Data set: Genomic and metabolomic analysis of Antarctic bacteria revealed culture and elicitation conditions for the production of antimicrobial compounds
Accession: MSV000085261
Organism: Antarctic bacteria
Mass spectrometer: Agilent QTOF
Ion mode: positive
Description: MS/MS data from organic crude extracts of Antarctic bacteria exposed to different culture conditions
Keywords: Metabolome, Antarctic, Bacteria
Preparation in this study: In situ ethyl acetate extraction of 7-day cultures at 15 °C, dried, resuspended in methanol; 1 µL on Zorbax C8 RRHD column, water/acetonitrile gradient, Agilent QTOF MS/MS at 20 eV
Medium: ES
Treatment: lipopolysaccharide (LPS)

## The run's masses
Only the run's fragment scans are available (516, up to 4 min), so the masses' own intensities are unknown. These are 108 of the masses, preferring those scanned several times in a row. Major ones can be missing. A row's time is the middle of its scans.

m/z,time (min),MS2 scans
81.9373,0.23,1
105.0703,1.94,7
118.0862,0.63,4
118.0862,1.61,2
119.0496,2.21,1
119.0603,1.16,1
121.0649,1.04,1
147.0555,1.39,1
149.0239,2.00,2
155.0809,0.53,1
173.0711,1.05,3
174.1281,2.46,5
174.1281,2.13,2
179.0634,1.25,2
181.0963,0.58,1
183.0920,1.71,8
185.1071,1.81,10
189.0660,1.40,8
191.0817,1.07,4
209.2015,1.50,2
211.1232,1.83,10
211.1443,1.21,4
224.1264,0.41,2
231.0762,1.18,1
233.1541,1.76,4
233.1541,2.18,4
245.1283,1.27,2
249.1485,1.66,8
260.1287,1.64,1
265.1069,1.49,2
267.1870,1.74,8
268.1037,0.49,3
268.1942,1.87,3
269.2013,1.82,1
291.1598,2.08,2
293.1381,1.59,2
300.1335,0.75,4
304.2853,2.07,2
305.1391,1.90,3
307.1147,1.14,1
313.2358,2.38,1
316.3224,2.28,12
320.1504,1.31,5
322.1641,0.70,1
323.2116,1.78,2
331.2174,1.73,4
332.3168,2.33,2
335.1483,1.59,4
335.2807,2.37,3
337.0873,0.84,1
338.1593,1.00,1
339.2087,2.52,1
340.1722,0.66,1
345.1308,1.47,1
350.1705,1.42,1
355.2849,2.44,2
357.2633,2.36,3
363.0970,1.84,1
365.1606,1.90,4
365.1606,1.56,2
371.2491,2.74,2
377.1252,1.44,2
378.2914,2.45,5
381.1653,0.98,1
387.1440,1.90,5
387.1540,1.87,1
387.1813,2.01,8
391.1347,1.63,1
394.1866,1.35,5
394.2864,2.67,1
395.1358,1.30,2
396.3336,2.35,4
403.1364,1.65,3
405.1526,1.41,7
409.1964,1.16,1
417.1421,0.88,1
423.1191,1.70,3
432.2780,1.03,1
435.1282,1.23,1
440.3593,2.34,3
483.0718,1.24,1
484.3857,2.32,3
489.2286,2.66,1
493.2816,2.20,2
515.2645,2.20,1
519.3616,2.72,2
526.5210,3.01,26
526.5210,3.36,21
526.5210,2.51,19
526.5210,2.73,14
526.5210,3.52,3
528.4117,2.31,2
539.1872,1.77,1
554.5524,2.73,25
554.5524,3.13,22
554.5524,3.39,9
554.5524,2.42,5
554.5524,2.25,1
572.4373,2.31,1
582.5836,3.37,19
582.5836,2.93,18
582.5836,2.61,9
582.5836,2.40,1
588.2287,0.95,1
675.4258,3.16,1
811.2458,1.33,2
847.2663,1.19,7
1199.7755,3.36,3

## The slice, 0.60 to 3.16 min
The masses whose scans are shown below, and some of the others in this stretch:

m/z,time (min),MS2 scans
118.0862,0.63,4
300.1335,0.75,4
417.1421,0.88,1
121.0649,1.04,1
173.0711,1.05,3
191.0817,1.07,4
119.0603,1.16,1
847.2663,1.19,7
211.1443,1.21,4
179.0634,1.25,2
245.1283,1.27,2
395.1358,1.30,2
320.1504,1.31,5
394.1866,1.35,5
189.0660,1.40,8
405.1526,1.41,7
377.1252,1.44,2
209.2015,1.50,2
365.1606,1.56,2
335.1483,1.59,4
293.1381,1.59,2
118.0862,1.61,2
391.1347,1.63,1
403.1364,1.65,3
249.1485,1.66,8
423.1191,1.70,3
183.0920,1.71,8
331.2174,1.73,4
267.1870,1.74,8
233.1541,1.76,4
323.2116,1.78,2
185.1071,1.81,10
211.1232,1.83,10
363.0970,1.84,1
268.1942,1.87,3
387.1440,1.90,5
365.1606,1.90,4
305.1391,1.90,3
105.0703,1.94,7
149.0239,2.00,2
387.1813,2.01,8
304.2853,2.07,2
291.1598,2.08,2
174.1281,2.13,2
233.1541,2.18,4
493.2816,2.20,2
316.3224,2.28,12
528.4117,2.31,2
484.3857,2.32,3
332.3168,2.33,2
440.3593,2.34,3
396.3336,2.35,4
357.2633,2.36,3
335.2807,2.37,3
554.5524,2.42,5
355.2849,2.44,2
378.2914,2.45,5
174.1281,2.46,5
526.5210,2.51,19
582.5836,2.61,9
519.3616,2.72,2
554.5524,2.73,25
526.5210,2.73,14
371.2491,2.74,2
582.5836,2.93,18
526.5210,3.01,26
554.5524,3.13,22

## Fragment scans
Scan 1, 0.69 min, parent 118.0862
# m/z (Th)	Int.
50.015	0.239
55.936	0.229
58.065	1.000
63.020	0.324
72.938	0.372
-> Composition C5H12NO2+; not identified further. Class: Carboxylic acids and derivatives.
Peaks:
58.065 C3H8N+ loss of C2H4O2

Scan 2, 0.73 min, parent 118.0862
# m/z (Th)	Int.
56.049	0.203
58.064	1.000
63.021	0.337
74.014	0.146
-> Composition C5H12NO2+; not identified further.
Peaks:
58.064 C3H8N+ loss of C2H4O2
56.049 C3H6N+ loss of C2H6O2

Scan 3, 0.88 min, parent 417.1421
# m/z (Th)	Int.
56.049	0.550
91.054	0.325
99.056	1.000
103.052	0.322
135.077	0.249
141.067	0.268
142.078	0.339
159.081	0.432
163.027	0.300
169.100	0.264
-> Low-mass fragments fit 99.056 C4H7N2O+, 56.049 C3H6N+. No formula scored well. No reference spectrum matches.

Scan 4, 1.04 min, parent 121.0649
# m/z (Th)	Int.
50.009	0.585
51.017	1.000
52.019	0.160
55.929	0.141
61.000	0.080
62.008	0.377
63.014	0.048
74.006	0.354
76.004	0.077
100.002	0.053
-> Best ion formula, uncertain: C8H9O+. May be an in-source fragment. Much of the strong signal is not assigned to this ion.

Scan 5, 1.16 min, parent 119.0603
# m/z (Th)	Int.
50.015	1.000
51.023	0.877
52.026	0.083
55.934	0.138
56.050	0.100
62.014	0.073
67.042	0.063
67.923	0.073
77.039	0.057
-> Ion C7H7N2+, likely [M+H]+ of C7H6N2; structure open.
Peaks:
77.039 C6H5+ loss of CH2N2
51.023 C4H3+ loss of C3H4N2

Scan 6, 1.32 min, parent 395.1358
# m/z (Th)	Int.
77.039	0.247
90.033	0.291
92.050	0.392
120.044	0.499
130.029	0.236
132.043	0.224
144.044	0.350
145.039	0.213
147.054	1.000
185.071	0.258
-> Low-mass fragments fit 77.039 C6H5+. No formula scored well. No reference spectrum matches.

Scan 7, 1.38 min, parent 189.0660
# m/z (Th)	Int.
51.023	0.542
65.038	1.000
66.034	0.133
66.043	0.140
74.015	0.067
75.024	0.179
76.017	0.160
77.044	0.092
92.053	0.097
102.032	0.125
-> Ion C10H9N2O2+, likely [M+H]+ of C10H8N2O2; structure open.
Possible structures for C10H8N2O2 [M+H]+ (probability):
6-hydroxy-2-phenylpyridazin-3-one, O=c1ccc(O)nn1-c1ccccc1, p=0.18
2-Acetyl-4(3H)-quinazolinone, CC(=O)c1nc2ccccc2c(=O)[nH]1, p=0.06
none of these, p=0.76
Peaks:
102.032 C7H4N+ loss of C3H5NO2
66.034 C4H4N+ loss of C6H5NO2
65.038 C5H5+ loss of C5H4N2O2
51.023 C4H3+ loss of C6H6N2O2

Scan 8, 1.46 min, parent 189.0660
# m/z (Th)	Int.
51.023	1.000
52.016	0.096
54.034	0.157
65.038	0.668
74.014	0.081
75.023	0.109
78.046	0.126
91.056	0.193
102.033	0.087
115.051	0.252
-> Ion C10H9N2O2+, likely [M+H]+ of C10H8N2O2; structure open.
Possible structures for C10H8N2O2 [M+H]+ (probability):
6-hydroxy-2-phenylpyridazin-3-one, O=c1ccc(O)nn1-c1ccccc1, p=0.18
2-Acetyl-4(3H)-quinazolinone, CC(=O)c1nc2ccccc2c(=O)[nH]1, p=0.06
none of these, p=0.76
Peaks:
102.033 C7H4N+ loss of C3H5NO2
65.038 C5H5+ loss of C5H4N2O2
54.034 C3H4N+ loss of C7H5NO2
51.023 C4H3+ loss of C6H6N2O2

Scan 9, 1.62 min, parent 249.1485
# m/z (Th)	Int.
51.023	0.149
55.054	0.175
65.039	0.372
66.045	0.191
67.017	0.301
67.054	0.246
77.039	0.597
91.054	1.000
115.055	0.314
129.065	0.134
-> Ion C15H21O3+, likely [M+H]+ of C15H20O3; structure open.
Peaks:
115.055 C9H7+ loss of C6H14O3
91.054 C7H7+ loss of C8H14O3
77.039 C6H5+ loss of C9H16O3
67.054 C5H7+ loss of C10H14O3
67.017 C4H3O+ loss of C11H18O2
65.039 C5H5+ loss of C10H16O3
55.054 C4H7+ loss of C11H14O3
51.023 C4H3+ loss of C11H18O3

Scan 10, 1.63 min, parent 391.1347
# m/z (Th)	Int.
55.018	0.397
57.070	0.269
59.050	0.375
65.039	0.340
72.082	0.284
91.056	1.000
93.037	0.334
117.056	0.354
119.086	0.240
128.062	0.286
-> Low-mass fragments fit 119.086 C9H11+, 72.082 C4H10N+, 65.039 C5H5+, 59.050 C3H7O+, 57.070 C4H9+, 55.018 C3H3O+. No formula scored well. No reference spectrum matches.

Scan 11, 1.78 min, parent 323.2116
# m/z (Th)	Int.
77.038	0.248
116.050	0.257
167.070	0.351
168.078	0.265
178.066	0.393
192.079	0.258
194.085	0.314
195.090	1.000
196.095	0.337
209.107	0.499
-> Best ion formula, uncertain: C21H27N2O+.
Possible structures for C21H26N2O [M+H]+ (probability):
CN1C2CCC1CC(OC(c1ccccc1)c1ccccc1N)C2, p=0.07
C(=NNc1ccccc1)c1cccc(COCC2CCCCC2)c1, p=0.03
none of these, p=0.90
Peaks:
209.107 C14H13N2+ loss of C7H14O
195.090 C13H11N2+ loss of C8H16O
192.079 C14H10N+ loss of C7H17NO
178.066 C13H8N+ loss of C8H19NO
116.050 C8H6N+
77.038 C6H5+

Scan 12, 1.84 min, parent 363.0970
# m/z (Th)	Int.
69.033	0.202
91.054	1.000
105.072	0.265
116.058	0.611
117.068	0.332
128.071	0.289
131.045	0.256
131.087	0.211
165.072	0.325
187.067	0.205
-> Precursor loses C6H8O6 to 187.067. No formula scored well. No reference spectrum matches.

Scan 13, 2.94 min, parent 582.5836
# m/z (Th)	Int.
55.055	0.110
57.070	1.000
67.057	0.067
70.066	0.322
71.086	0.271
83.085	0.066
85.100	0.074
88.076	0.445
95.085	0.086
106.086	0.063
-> Low-mass fragments fit 106.086 C4H12NO2+, 88.076 C4H10NO+, 85.100 C6H13+, 83.085 C6H11+, 71.086 C5H11+, 70.066 C4H8N+, 57.070 C4H9+, 55.055 C4H7+. Candidate ion formulas, none certain: C37H76NO3+, score 0.47. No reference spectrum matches.

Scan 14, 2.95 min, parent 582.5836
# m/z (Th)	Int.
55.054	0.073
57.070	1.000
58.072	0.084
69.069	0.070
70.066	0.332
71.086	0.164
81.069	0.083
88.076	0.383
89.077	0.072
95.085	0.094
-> Low-mass fragments fit 95.085 C7H11+, 88.076 C4H10NO+, 71.086 C5H11+, 70.066 C4H8N+, 69.069 C5H9+, 57.070 C4H9+, 55.054 C4H7+. Candidate ion formulas, none certain: C37H76NO3+, score 0.44. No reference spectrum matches.

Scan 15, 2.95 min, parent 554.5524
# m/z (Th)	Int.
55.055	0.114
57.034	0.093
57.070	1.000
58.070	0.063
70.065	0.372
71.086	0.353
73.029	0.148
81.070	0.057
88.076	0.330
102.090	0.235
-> Best ion formula, uncertain: C35H72NO3+.
Peaks:
81.070 C6H9+
73.029 C3H5O2+
71.086 C5H11+
57.070 C4H9+
57.034 C3H5O+
55.055 C4H7+

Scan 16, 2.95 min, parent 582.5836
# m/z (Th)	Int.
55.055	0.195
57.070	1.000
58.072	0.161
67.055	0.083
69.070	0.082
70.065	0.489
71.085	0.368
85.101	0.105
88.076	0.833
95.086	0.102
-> Low-mass fragments fit 95.086 C7H11+, 88.076 C4H10NO+, 85.101 C6H13+, 71.085 C5H11+, 70.065 C4H8N+, 69.070 C5H9+, 67.055 C5H7+, 57.070 C4H9+, 55.055 C4H7+. Candidate ion formulas, none certain: C37H76NO3+, score 0.44. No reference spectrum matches.

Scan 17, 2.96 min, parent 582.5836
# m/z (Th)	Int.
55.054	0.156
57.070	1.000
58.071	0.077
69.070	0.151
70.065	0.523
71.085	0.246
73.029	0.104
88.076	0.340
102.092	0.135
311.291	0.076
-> Low-mass fragments fit 88.076 C4H10NO+, 73.029 C3H5O2+, 71.085 C5H11+, 70.065 C4H8N+, 69.070 C5H9+, 57.070 C4H9+, 55.054 C4H7+. Candidate ion formulas, none certain: C37H76NO3+, score 0.47. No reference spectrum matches.

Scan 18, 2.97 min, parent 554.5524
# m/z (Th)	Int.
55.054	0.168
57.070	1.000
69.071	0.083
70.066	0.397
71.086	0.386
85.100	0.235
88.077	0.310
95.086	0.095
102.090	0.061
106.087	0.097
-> Best ion formula, uncertain: C35H72NO3+.
Peaks:
95.086 C7H11+
85.100 C6H13+
71.086 C5H11+
69.071 C5H9+
57.070 C4H9+
55.054 C4H7+

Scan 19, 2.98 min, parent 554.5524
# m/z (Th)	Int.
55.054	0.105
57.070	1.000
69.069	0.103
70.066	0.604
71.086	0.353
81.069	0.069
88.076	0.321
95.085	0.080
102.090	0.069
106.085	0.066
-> Best ion formula, uncertain: C35H72NO3+.
Peaks:
95.085 C7H11+
81.069 C6H9+
71.086 C5H11+
69.069 C5H9+
57.070 C4H9+
55.054 C4H7+

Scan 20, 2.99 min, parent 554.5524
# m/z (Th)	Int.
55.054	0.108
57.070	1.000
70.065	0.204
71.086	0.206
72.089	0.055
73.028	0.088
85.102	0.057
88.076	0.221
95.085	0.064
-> Best ion formula, uncertain: C35H72NO3+.
Peaks:
95.085 C7H11+
85.102 C6H13+
73.028 C3H5O2+
71.086 C5H11+
57.070 C4H9+
55.054 C4H7+

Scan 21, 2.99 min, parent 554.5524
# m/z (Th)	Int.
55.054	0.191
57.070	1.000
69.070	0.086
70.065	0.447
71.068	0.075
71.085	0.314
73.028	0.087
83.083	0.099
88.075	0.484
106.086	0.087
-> Best ion formula, uncertain: C35H72NO3+.
Peaks:
73.028 C3H5O2+
71.085 C5H11+
69.070 C5H9+
57.070 C4H9+
55.054 C4H7+

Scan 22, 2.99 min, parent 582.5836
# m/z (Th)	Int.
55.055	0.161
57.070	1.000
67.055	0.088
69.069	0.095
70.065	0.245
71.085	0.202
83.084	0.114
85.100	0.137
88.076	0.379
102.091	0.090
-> Low-mass fragments fit 88.076 C4H10NO+, 85.100 C6H13+, 83.084 C6H11+, 71.085 C5H11+, 70.065 C4H8N+, 69.069 C5H9+, 67.055 C5H7+, 57.070 C4H9+, 55.055 C4H7+. Candidate ion formulas, none certain: C37H76NO3+, score 0.41. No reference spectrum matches.

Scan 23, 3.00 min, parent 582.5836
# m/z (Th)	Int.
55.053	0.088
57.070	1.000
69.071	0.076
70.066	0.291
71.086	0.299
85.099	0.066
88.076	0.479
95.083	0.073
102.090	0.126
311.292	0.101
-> Low-mass fragments fit 88.076 C4H10NO+, 71.086 C5H11+, 70.066 C4H8N+, 69.071 C5H9+, 57.070 C4H9+, 55.053 C4H7+. Candidate ion formulas, none certain: C37H76NO3+, score 0.49. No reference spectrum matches.

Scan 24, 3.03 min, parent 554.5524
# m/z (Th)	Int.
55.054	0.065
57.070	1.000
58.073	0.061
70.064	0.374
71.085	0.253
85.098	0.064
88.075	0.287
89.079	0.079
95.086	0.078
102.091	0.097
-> Best ion formula, uncertain: C35H72NO3+.
Peaks:
95.086 C7H11+
71.085 C5H11+
57.070 C4H9+
55.054 C4H7+

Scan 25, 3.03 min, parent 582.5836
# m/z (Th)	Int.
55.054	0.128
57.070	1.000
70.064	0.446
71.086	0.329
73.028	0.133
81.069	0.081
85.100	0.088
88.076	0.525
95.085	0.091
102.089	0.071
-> Low-mass fragments fit 88.076 C4H10NO+, 85.100 C6H13+, 73.028 C3H5O2+, 71.086 C5H11+, 70.064 C4H8N+, 57.070 C4H9+, 55.054 C4H7+. Candidate ion formulas, none certain: C37H76NO3+, score 0.42. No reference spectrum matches.

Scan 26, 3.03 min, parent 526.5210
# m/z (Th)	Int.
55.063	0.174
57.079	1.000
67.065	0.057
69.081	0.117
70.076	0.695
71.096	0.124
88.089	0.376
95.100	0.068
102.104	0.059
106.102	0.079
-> Composition C33H68NO3+; not identified further. This scan alone may not settle the call. Much of the strong signal is not assigned to this ion.

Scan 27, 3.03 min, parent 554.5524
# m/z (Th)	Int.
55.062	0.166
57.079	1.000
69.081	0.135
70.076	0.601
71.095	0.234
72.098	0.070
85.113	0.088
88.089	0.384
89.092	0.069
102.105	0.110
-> Best ion formula, uncertain: C35H72NO3+. This scan alone may not settle the call. Much of the strong signal is not assigned to this ion.

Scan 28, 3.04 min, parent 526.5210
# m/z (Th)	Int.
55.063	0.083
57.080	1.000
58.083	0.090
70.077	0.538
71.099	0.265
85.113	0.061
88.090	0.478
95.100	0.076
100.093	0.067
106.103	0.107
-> Composition C33H68NO3+; not identified further. This scan alone may not settle the call. Much of the strong signal is not assigned to this ion.

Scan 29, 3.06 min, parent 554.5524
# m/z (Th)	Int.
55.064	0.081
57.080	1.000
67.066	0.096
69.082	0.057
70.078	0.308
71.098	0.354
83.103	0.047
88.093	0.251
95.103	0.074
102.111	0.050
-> Best ion formula, uncertain: C35H72NO3+. This scan alone may not settle the call. Much of the strong signal is not assigned to this ion.

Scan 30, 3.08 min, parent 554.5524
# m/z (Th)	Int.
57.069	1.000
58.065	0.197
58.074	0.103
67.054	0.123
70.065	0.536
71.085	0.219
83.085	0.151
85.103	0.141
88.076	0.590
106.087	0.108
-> Best ion formula, uncertain: C35H72NO3+.
Peaks:
83.085 C6H11+
71.085 C5H11+
67.054 C5H7+
57.069 C4H9+

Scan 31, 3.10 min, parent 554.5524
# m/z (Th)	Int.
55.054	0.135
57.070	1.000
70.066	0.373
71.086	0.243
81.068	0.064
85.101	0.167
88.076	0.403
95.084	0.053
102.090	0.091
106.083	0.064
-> Best ion formula, uncertain: C35H72NO3+.
Peaks:
95.084 C7H11+
85.101 C6H13+
81.068 C6H9+
71.086 C5H11+
57.070 C4H9+
55.054 C4H7+

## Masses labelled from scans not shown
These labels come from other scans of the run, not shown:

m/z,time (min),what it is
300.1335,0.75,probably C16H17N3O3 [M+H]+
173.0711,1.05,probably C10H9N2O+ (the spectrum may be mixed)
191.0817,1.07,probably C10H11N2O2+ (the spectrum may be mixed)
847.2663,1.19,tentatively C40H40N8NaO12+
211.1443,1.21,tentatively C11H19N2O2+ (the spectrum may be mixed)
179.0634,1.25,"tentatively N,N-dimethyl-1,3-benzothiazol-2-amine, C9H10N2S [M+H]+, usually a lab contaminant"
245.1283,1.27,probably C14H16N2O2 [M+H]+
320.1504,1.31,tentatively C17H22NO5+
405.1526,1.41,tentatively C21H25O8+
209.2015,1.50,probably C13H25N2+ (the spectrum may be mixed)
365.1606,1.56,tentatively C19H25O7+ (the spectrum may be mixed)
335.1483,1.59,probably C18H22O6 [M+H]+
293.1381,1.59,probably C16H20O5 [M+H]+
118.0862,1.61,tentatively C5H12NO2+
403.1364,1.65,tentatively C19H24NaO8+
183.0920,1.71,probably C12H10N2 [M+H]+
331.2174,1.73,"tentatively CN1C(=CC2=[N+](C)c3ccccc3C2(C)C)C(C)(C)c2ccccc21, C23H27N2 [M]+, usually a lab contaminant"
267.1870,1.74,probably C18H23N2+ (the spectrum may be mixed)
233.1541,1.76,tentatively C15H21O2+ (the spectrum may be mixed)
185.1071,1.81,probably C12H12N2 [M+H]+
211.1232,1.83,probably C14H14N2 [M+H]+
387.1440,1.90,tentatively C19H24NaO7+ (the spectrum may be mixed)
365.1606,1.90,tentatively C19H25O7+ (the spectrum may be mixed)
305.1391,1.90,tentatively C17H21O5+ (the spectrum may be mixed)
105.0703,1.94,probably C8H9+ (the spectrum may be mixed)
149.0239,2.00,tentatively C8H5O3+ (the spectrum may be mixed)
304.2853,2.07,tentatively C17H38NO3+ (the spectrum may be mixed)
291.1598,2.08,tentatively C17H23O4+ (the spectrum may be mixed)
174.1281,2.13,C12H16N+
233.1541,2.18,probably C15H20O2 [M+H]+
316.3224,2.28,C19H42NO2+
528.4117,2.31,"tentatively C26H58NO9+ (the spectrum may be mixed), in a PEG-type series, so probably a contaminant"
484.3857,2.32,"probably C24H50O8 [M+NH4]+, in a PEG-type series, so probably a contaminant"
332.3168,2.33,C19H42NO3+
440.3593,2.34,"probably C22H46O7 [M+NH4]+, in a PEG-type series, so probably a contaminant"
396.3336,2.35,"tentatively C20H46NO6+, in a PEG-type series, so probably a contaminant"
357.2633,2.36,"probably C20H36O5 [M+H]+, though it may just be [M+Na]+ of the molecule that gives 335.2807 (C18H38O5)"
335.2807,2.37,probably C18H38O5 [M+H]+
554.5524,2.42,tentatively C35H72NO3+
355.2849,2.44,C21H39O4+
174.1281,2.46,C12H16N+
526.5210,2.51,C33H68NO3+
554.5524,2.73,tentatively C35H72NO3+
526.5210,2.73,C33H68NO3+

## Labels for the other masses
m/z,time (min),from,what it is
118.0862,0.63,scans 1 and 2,C5H12NO2+
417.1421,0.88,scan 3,not assigned
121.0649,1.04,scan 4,tentatively C8H9O+ (the spectrum may be mixed)
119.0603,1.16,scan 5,probably C7H6N2 [M+H]+
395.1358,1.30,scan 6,not assigned
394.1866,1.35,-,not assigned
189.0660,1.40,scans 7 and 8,probably C10H8N2O2 [M+H]+
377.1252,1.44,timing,probably [2M+H]+ of the molecule that gives 189.0660 (C10H8N2O2)
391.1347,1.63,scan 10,not assigned
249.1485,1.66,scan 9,probably C15H20O3 [M+H]+
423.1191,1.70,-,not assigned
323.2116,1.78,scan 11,tentatively C21H27N2O+
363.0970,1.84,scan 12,not assigned
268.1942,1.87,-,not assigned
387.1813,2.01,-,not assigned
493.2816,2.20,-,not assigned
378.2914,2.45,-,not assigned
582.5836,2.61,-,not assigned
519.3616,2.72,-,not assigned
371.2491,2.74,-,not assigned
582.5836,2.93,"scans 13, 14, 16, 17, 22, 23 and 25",not assigned
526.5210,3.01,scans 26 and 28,probably C33H68NO3+ (the spectrum may be mixed)
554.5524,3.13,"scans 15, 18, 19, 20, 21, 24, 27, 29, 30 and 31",tentatively C35H72NO3+

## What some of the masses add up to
- At 1.40 min, 2 masses probably come from one molecule, C10H8N2O2: 189.0660 [M+H]+ and 377.1252 [2M+H]+.